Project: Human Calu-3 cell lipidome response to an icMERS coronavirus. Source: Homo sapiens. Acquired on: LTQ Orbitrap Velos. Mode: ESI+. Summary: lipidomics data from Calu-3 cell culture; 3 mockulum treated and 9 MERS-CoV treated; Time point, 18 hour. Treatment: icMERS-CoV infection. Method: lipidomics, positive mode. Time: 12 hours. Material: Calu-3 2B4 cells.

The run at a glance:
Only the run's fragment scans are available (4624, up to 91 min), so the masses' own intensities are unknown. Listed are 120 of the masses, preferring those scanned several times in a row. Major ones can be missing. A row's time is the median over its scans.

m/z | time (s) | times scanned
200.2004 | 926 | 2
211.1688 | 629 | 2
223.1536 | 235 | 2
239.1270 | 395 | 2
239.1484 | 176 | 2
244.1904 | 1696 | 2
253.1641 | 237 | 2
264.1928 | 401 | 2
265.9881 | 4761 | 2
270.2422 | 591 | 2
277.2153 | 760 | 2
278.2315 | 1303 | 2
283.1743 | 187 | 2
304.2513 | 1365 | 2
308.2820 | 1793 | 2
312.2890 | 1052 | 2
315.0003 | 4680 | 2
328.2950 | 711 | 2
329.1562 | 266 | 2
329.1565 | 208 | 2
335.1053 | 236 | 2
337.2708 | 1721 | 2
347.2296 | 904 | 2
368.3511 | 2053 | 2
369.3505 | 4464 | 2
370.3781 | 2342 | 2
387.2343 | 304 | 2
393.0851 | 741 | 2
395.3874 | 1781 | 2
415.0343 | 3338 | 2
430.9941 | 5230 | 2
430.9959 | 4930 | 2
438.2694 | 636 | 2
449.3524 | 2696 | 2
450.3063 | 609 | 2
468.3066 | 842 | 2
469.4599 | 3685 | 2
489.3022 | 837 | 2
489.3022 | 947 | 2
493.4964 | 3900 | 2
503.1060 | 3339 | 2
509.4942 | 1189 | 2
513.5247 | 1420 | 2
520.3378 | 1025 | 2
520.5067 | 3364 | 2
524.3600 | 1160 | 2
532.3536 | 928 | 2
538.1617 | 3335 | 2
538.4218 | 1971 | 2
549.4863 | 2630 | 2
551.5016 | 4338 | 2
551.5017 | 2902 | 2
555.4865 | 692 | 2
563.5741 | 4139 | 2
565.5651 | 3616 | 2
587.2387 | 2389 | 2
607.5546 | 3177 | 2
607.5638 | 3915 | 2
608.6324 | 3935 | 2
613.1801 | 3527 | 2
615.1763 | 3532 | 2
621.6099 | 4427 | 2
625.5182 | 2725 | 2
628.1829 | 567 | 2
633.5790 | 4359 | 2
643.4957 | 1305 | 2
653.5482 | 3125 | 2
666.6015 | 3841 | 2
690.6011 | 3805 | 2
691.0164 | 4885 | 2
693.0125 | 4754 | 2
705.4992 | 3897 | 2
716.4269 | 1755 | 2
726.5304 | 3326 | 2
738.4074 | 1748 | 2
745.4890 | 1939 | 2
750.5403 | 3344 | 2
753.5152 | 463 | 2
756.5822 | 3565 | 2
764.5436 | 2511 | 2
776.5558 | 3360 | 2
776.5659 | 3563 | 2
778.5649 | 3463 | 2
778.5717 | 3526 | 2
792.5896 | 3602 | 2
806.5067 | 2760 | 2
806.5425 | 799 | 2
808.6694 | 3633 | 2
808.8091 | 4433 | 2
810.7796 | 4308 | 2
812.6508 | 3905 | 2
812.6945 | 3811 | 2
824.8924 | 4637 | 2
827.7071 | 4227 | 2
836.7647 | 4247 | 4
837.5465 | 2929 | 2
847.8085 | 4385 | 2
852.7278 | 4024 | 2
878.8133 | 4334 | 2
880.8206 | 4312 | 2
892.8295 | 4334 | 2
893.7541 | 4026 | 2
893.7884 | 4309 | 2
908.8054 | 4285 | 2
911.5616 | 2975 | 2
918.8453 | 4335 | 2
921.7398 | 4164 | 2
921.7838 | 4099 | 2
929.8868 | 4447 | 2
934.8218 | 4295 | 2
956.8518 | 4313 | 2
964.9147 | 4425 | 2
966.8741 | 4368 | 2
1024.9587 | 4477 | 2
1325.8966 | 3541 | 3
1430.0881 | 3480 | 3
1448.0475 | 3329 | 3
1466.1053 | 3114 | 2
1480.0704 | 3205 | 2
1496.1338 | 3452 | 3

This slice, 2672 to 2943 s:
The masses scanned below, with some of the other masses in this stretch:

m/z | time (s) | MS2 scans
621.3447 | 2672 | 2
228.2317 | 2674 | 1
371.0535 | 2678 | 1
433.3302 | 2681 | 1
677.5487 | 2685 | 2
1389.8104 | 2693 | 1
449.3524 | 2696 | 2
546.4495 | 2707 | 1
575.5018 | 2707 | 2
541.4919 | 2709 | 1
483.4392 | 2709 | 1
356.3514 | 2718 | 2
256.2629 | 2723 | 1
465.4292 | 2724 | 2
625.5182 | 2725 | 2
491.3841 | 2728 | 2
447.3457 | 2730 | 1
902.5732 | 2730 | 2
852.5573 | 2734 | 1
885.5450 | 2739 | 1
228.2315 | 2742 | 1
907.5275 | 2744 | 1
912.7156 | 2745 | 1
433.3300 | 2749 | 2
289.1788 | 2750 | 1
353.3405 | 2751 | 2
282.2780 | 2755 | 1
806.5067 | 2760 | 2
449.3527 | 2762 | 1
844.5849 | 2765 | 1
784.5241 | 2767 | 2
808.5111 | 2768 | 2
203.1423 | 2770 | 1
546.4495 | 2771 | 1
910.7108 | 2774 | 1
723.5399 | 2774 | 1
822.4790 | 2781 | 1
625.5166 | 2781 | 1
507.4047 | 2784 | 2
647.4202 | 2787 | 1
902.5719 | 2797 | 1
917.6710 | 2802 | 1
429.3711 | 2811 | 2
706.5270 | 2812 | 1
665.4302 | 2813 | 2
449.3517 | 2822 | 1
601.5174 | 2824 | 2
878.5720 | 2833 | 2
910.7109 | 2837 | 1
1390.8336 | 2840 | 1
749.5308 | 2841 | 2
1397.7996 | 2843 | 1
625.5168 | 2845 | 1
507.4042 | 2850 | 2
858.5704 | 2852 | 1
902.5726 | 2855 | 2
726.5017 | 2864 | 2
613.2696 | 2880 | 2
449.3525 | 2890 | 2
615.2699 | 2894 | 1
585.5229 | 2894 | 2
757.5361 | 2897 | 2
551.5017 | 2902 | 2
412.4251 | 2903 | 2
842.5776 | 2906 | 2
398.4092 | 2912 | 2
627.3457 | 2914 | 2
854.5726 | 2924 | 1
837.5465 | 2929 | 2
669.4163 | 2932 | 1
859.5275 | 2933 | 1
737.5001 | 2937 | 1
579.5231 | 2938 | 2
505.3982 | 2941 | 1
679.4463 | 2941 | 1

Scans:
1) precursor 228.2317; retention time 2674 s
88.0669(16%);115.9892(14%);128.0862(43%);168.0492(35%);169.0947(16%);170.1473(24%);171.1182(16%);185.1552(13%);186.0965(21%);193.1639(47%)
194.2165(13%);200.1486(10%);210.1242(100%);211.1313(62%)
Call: Best ion formula, uncertain: C14H30NO+. Some main peaks are unassigned, so the spectrum may be mixed.

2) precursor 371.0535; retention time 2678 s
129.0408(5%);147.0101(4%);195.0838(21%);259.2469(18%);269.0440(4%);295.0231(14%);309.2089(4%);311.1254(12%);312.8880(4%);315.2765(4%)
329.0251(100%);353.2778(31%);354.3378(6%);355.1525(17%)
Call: Reads as metal adduct ion. A better scan would help confirm this. Estimated probability 0.76.

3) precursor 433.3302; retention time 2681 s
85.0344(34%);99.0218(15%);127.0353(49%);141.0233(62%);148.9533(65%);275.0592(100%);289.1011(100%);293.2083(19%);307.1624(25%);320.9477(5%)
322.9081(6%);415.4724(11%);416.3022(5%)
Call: Best ion formula, uncertain: C27H45O4+. A better scan would help confirm this. Some main peaks are unassigned, so the spectrum may be mixed.

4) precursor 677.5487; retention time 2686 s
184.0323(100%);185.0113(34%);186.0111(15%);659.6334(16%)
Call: Reads as inorganic or metal-containing ion. A better scan would help confirm this. Estimated probability 0.78.

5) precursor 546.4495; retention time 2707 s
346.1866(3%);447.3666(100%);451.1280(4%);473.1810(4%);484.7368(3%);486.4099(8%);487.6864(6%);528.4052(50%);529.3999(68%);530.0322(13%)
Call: Best ion formula, uncertain: C34H60NO4+. A better scan would help confirm this.

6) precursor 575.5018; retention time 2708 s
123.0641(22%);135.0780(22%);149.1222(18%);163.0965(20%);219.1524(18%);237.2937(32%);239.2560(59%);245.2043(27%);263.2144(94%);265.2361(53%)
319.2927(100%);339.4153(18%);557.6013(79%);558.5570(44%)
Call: The ion is C37H67O4+. A better scan would help confirm this.

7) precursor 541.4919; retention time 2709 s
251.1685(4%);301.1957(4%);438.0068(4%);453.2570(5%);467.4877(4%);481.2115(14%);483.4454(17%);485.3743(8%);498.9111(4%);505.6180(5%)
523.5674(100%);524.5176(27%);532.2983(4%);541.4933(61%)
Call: Best ion formula, uncertain: C32H65N2O4+. A better scan would help confirm this. Some main peaks are unassigned, so the spectrum may be mixed.

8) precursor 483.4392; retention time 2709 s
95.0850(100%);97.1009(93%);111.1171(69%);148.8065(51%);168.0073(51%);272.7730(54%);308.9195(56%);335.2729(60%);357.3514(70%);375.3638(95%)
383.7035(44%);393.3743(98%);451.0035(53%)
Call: The ion is C30H59O4+.

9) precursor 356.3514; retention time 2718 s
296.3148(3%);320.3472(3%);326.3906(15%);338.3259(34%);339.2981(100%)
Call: Best ion formula, uncertain: C22H46NO2+. Some main peaks are unassigned, so the spectrum may be mixed.

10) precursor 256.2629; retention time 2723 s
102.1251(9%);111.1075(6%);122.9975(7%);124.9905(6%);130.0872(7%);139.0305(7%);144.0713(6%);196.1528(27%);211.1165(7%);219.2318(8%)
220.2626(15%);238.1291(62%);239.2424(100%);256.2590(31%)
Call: Best ion formula, uncertain: C16H34NO+. Some main peaks are unassigned, so the spectrum may be mixed.

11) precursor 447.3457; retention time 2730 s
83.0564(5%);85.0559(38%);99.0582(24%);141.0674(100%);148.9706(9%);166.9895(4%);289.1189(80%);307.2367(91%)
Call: Best ion formula, uncertain: C28H47O4+. A better scan would help confirm this. Some main peaks are unassigned, so the spectrum may be mixed.

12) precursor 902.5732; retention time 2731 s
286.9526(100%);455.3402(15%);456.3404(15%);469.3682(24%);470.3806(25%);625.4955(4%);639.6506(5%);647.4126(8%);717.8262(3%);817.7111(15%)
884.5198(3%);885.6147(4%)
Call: The ion is C47H85NO13P+. Another ion of the same compound would help confirm this. Some main peaks are unassigned, so the spectrum may be mixed.

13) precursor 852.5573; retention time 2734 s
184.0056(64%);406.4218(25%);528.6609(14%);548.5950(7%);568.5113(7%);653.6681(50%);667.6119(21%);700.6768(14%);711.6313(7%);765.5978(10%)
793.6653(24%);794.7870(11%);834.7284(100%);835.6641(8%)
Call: Best ion formula, uncertain: C43H83NO13P+. Some main peaks are unassigned, so the spectrum may be mixed.

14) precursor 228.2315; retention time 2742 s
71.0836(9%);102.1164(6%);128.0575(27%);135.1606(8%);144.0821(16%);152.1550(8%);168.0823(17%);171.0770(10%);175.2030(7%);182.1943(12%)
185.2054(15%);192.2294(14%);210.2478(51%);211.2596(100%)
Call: Best ion formula, uncertain: C14H30NO+. Some main peaks are unassigned, so the spectrum may be mixed.

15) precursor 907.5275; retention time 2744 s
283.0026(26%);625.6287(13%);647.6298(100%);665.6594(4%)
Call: The ion is C47H81NaO13P+. A better scan would help confirm this. Some main peaks are unassigned, so the spectrum may be mixed.

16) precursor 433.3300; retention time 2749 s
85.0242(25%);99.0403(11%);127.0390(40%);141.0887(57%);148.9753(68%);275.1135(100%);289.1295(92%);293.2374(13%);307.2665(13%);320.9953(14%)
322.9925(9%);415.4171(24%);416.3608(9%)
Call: Best ion formula, uncertain: C27H45O4+. This spectrum alone may not be enough to confirm it. Some main peaks are unassigned, so the spectrum may be mixed.

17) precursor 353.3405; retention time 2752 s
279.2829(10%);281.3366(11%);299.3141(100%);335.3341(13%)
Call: Best ion formula, uncertain: C23H45O2+. A better scan would help confirm this.

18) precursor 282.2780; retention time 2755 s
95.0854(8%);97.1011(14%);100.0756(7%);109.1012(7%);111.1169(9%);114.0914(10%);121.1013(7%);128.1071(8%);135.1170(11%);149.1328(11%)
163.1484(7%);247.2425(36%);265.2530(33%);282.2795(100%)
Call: A weak lead: FA 18:1 amide, C18H35NO, [M+H]+. Estimated probability 0.61.
Annotated peaks:
282.2795 precursor
265.2530 C18H33O+ (loss of NH3)
247.2425 C18H31+ (loss of H2O + NH3)
149.1328 C11H17+
135.1170 C10H15+
128.1071 C7H14NO+
121.1013 C9H13+
114.0914 C6H12NO+
111.1169 C8H15+
109.1012 C8H13+
100.0756 C5H10NO+
97.1011 C7H13+
95.0854 C7H11+

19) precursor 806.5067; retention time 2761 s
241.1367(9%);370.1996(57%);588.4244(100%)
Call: Ion C48H69N3NaO6+, likely [M+Na]+ of C48H69N3O6; structure open. A better scan would help confirm this. Estimated probability 0.75.
Annotated peaks:
370.1996 C20H29NNaO4+

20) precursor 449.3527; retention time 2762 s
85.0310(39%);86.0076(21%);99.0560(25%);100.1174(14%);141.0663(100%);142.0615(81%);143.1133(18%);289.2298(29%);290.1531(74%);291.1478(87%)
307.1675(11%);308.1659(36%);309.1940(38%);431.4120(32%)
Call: By mass alone: 141.0663 C6H9N2O2+, 99.0560 C4H7N2O+.

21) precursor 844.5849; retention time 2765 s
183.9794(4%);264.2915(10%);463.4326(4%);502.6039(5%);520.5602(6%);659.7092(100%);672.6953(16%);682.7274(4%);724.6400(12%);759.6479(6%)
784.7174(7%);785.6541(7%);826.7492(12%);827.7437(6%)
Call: Best ion formula, uncertain: C49H83NO8P+. A better scan would help confirm this. Some main peaks are unassigned, so the spectrum may be mixed.

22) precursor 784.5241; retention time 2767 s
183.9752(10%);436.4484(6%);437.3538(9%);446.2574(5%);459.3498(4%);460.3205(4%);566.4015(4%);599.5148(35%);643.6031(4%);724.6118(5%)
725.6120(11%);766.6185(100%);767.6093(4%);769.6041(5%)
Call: Best ion formula, uncertain: C48H70N3O6+. Another ion of the same compound would help confirm this. Some main peaks are unassigned, so the spectrum may be mixed.

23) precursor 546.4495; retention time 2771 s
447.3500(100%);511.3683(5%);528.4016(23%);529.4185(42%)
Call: Best ion formula, uncertain: C34H60NO4+. A better scan would help confirm this.

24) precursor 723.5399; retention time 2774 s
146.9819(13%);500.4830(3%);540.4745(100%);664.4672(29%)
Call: A weak lead: SM 34:2;O2, C39H77N2O6P, [M+Na]+. Estimated probability 0.54.
Annotated peaks:
664.4672 C36H68NNaO6P+ (loss of C3H9N)
540.4745 C34H63NNaO2+
146.9819 C2H5NaO4P+

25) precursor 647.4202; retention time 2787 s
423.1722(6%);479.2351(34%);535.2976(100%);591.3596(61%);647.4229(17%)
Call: Losses from the precursor: C4H8 to 591.3596. Tentative formulas, best first: C30H63O14+ 0.63. If right, neutral C30H62O14, [M+H]+. If C30H63O14+: peaks explained: 591.3596 C26H55O14+, 535.2976 C22H47O14+, 479.2351 C18H39O14+, 423.1722 C14H31O14+.

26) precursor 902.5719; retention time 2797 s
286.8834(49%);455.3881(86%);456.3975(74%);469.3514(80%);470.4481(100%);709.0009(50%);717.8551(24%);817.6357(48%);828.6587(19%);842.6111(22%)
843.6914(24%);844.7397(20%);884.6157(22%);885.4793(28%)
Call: Best ion formula, uncertain: C47H85NO13P+.

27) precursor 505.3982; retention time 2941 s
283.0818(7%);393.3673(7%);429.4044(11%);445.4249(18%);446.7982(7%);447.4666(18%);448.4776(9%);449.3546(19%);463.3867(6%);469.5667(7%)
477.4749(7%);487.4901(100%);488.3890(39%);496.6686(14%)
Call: Reads as siloxane background ion. A better scan would help confirm this. Estimated probability 0.93.

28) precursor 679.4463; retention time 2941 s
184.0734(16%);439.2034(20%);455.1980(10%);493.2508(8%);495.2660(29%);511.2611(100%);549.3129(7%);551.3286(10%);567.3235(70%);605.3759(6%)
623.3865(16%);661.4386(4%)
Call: Best ion formula, uncertain: C42H64O5P+. Estimated probability 0.53.
Possible structures for C42H63O5P [M+H]+ (probability):
0.14 CC(C)(C)c1ccc(OP(=O)(Oc2ccc(C(C)(C)C)cc2C(C)(C)C)Oc2ccc(C(C)(C)CO)cc2C(C)(C)C)c(C(C)(C)C)c1 (in silico)
0.86 none of these
Annotated peaks:
661.4386 C42H62O4P+ (loss of H2O)
623.3865 C38H56O5P+ (loss of C4H8)
605.3759 C38H54O4P+ (loss of C4H10O)
567.3235 C34H48O5P+
551.3286 C34H48O4P+
549.3129 C34H46O4P+
511.2611 C30H40O5P+
495.2660 C30H40O4P+
493.2508 C30H38O4P+
455.1980 C26H32O5P+
439.2034 C26H32O4P+

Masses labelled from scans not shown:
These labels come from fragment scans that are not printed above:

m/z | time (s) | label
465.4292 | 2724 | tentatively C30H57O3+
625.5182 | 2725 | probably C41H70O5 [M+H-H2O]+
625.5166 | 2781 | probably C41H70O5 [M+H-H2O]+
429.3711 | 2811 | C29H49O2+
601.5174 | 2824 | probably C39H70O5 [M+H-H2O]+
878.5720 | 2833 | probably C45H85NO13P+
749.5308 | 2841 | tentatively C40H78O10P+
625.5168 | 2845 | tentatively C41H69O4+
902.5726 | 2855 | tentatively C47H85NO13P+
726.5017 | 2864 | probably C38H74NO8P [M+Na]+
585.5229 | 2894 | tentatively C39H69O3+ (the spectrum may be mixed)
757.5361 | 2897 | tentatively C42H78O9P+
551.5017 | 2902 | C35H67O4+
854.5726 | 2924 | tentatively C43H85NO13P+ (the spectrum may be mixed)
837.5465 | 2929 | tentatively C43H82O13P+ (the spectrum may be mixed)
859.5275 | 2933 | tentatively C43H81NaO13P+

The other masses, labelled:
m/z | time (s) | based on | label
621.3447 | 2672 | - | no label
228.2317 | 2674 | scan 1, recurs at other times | tentatively C14H30NO+ (the spectrum may be mixed) (perhaps background, or a peak's tail)
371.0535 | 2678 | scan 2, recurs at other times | probably a metal adduct ion (perhaps background, or a peak's tail)
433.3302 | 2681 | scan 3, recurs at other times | tentatively C27H45O4+ (the spectrum may be mixed) (perhaps background, or a peak's tail)
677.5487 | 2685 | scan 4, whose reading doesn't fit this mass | no label
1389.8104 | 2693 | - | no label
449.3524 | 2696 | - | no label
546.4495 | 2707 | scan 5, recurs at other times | tentatively C34H60NO4+ (perhaps background, or a peak's tail)
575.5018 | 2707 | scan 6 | probably C37H67O4+
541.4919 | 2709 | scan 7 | tentatively C32H65N2O4+ (the spectrum may be mixed)
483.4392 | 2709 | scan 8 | probably C30H59O4+
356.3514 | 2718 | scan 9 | tentatively C22H46NO2+ (the spectrum may be mixed)
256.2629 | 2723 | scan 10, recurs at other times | tentatively C16H34NO+ (the spectrum may be mixed) (perhaps background, or a peak's tail)
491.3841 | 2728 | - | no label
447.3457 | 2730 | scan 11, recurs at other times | tentatively C28H47O4+ (the spectrum may be mixed) (perhaps background, or a peak's tail)
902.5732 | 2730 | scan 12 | probably C47H85NO13P+ (the spectrum may be mixed)
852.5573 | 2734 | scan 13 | tentatively C43H83NO13P+ (the spectrum may be mixed)
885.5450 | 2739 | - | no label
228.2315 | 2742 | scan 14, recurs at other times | tentatively C14H30NO+ (the spectrum may be mixed) (perhaps background, or a peak's tail)
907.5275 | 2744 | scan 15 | probably C47H81NaO13P+ (the spectrum may be mixed)
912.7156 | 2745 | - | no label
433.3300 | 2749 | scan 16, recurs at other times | tentatively C27H45O4+ (the spectrum may be mixed) (perhaps background, or a peak's tail)
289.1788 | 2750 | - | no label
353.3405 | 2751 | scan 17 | tentatively C23H45O2+
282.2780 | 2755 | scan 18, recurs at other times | tentatively FA 18:1 amide, C18H35NO [M+H]+, usually a lab contaminant (perhaps background, or a peak's tail)
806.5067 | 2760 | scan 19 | probably C48H69N3O6 [M+Na]+
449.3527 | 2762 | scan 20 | no label
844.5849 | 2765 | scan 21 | tentatively C49H83NO8P+ (the spectrum may be mixed)
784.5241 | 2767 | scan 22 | tentatively C48H70N3O6+ (the spectrum may be mixed)
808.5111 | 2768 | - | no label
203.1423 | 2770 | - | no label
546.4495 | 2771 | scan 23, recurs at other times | tentatively C34H60NO4+ (perhaps background, or a peak's tail)
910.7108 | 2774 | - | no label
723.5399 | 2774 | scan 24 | tentatively SM 34:2;O2, C39H77N2O6P [M+Na]+
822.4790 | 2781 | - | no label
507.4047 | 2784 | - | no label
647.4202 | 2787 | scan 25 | no label
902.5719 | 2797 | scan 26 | tentatively C47H85NO13P+
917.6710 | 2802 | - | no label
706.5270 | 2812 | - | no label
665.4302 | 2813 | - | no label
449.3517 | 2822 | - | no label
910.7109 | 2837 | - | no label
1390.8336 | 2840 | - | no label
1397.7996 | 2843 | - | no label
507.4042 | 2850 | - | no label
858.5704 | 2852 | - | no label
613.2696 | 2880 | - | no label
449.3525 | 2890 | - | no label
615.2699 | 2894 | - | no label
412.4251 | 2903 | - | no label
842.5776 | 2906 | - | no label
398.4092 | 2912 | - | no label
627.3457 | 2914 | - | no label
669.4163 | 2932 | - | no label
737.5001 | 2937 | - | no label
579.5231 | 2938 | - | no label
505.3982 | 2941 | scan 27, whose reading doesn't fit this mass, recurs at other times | no label (perhaps background, or a peak's tail)
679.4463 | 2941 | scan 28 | tentatively C42H64O5P+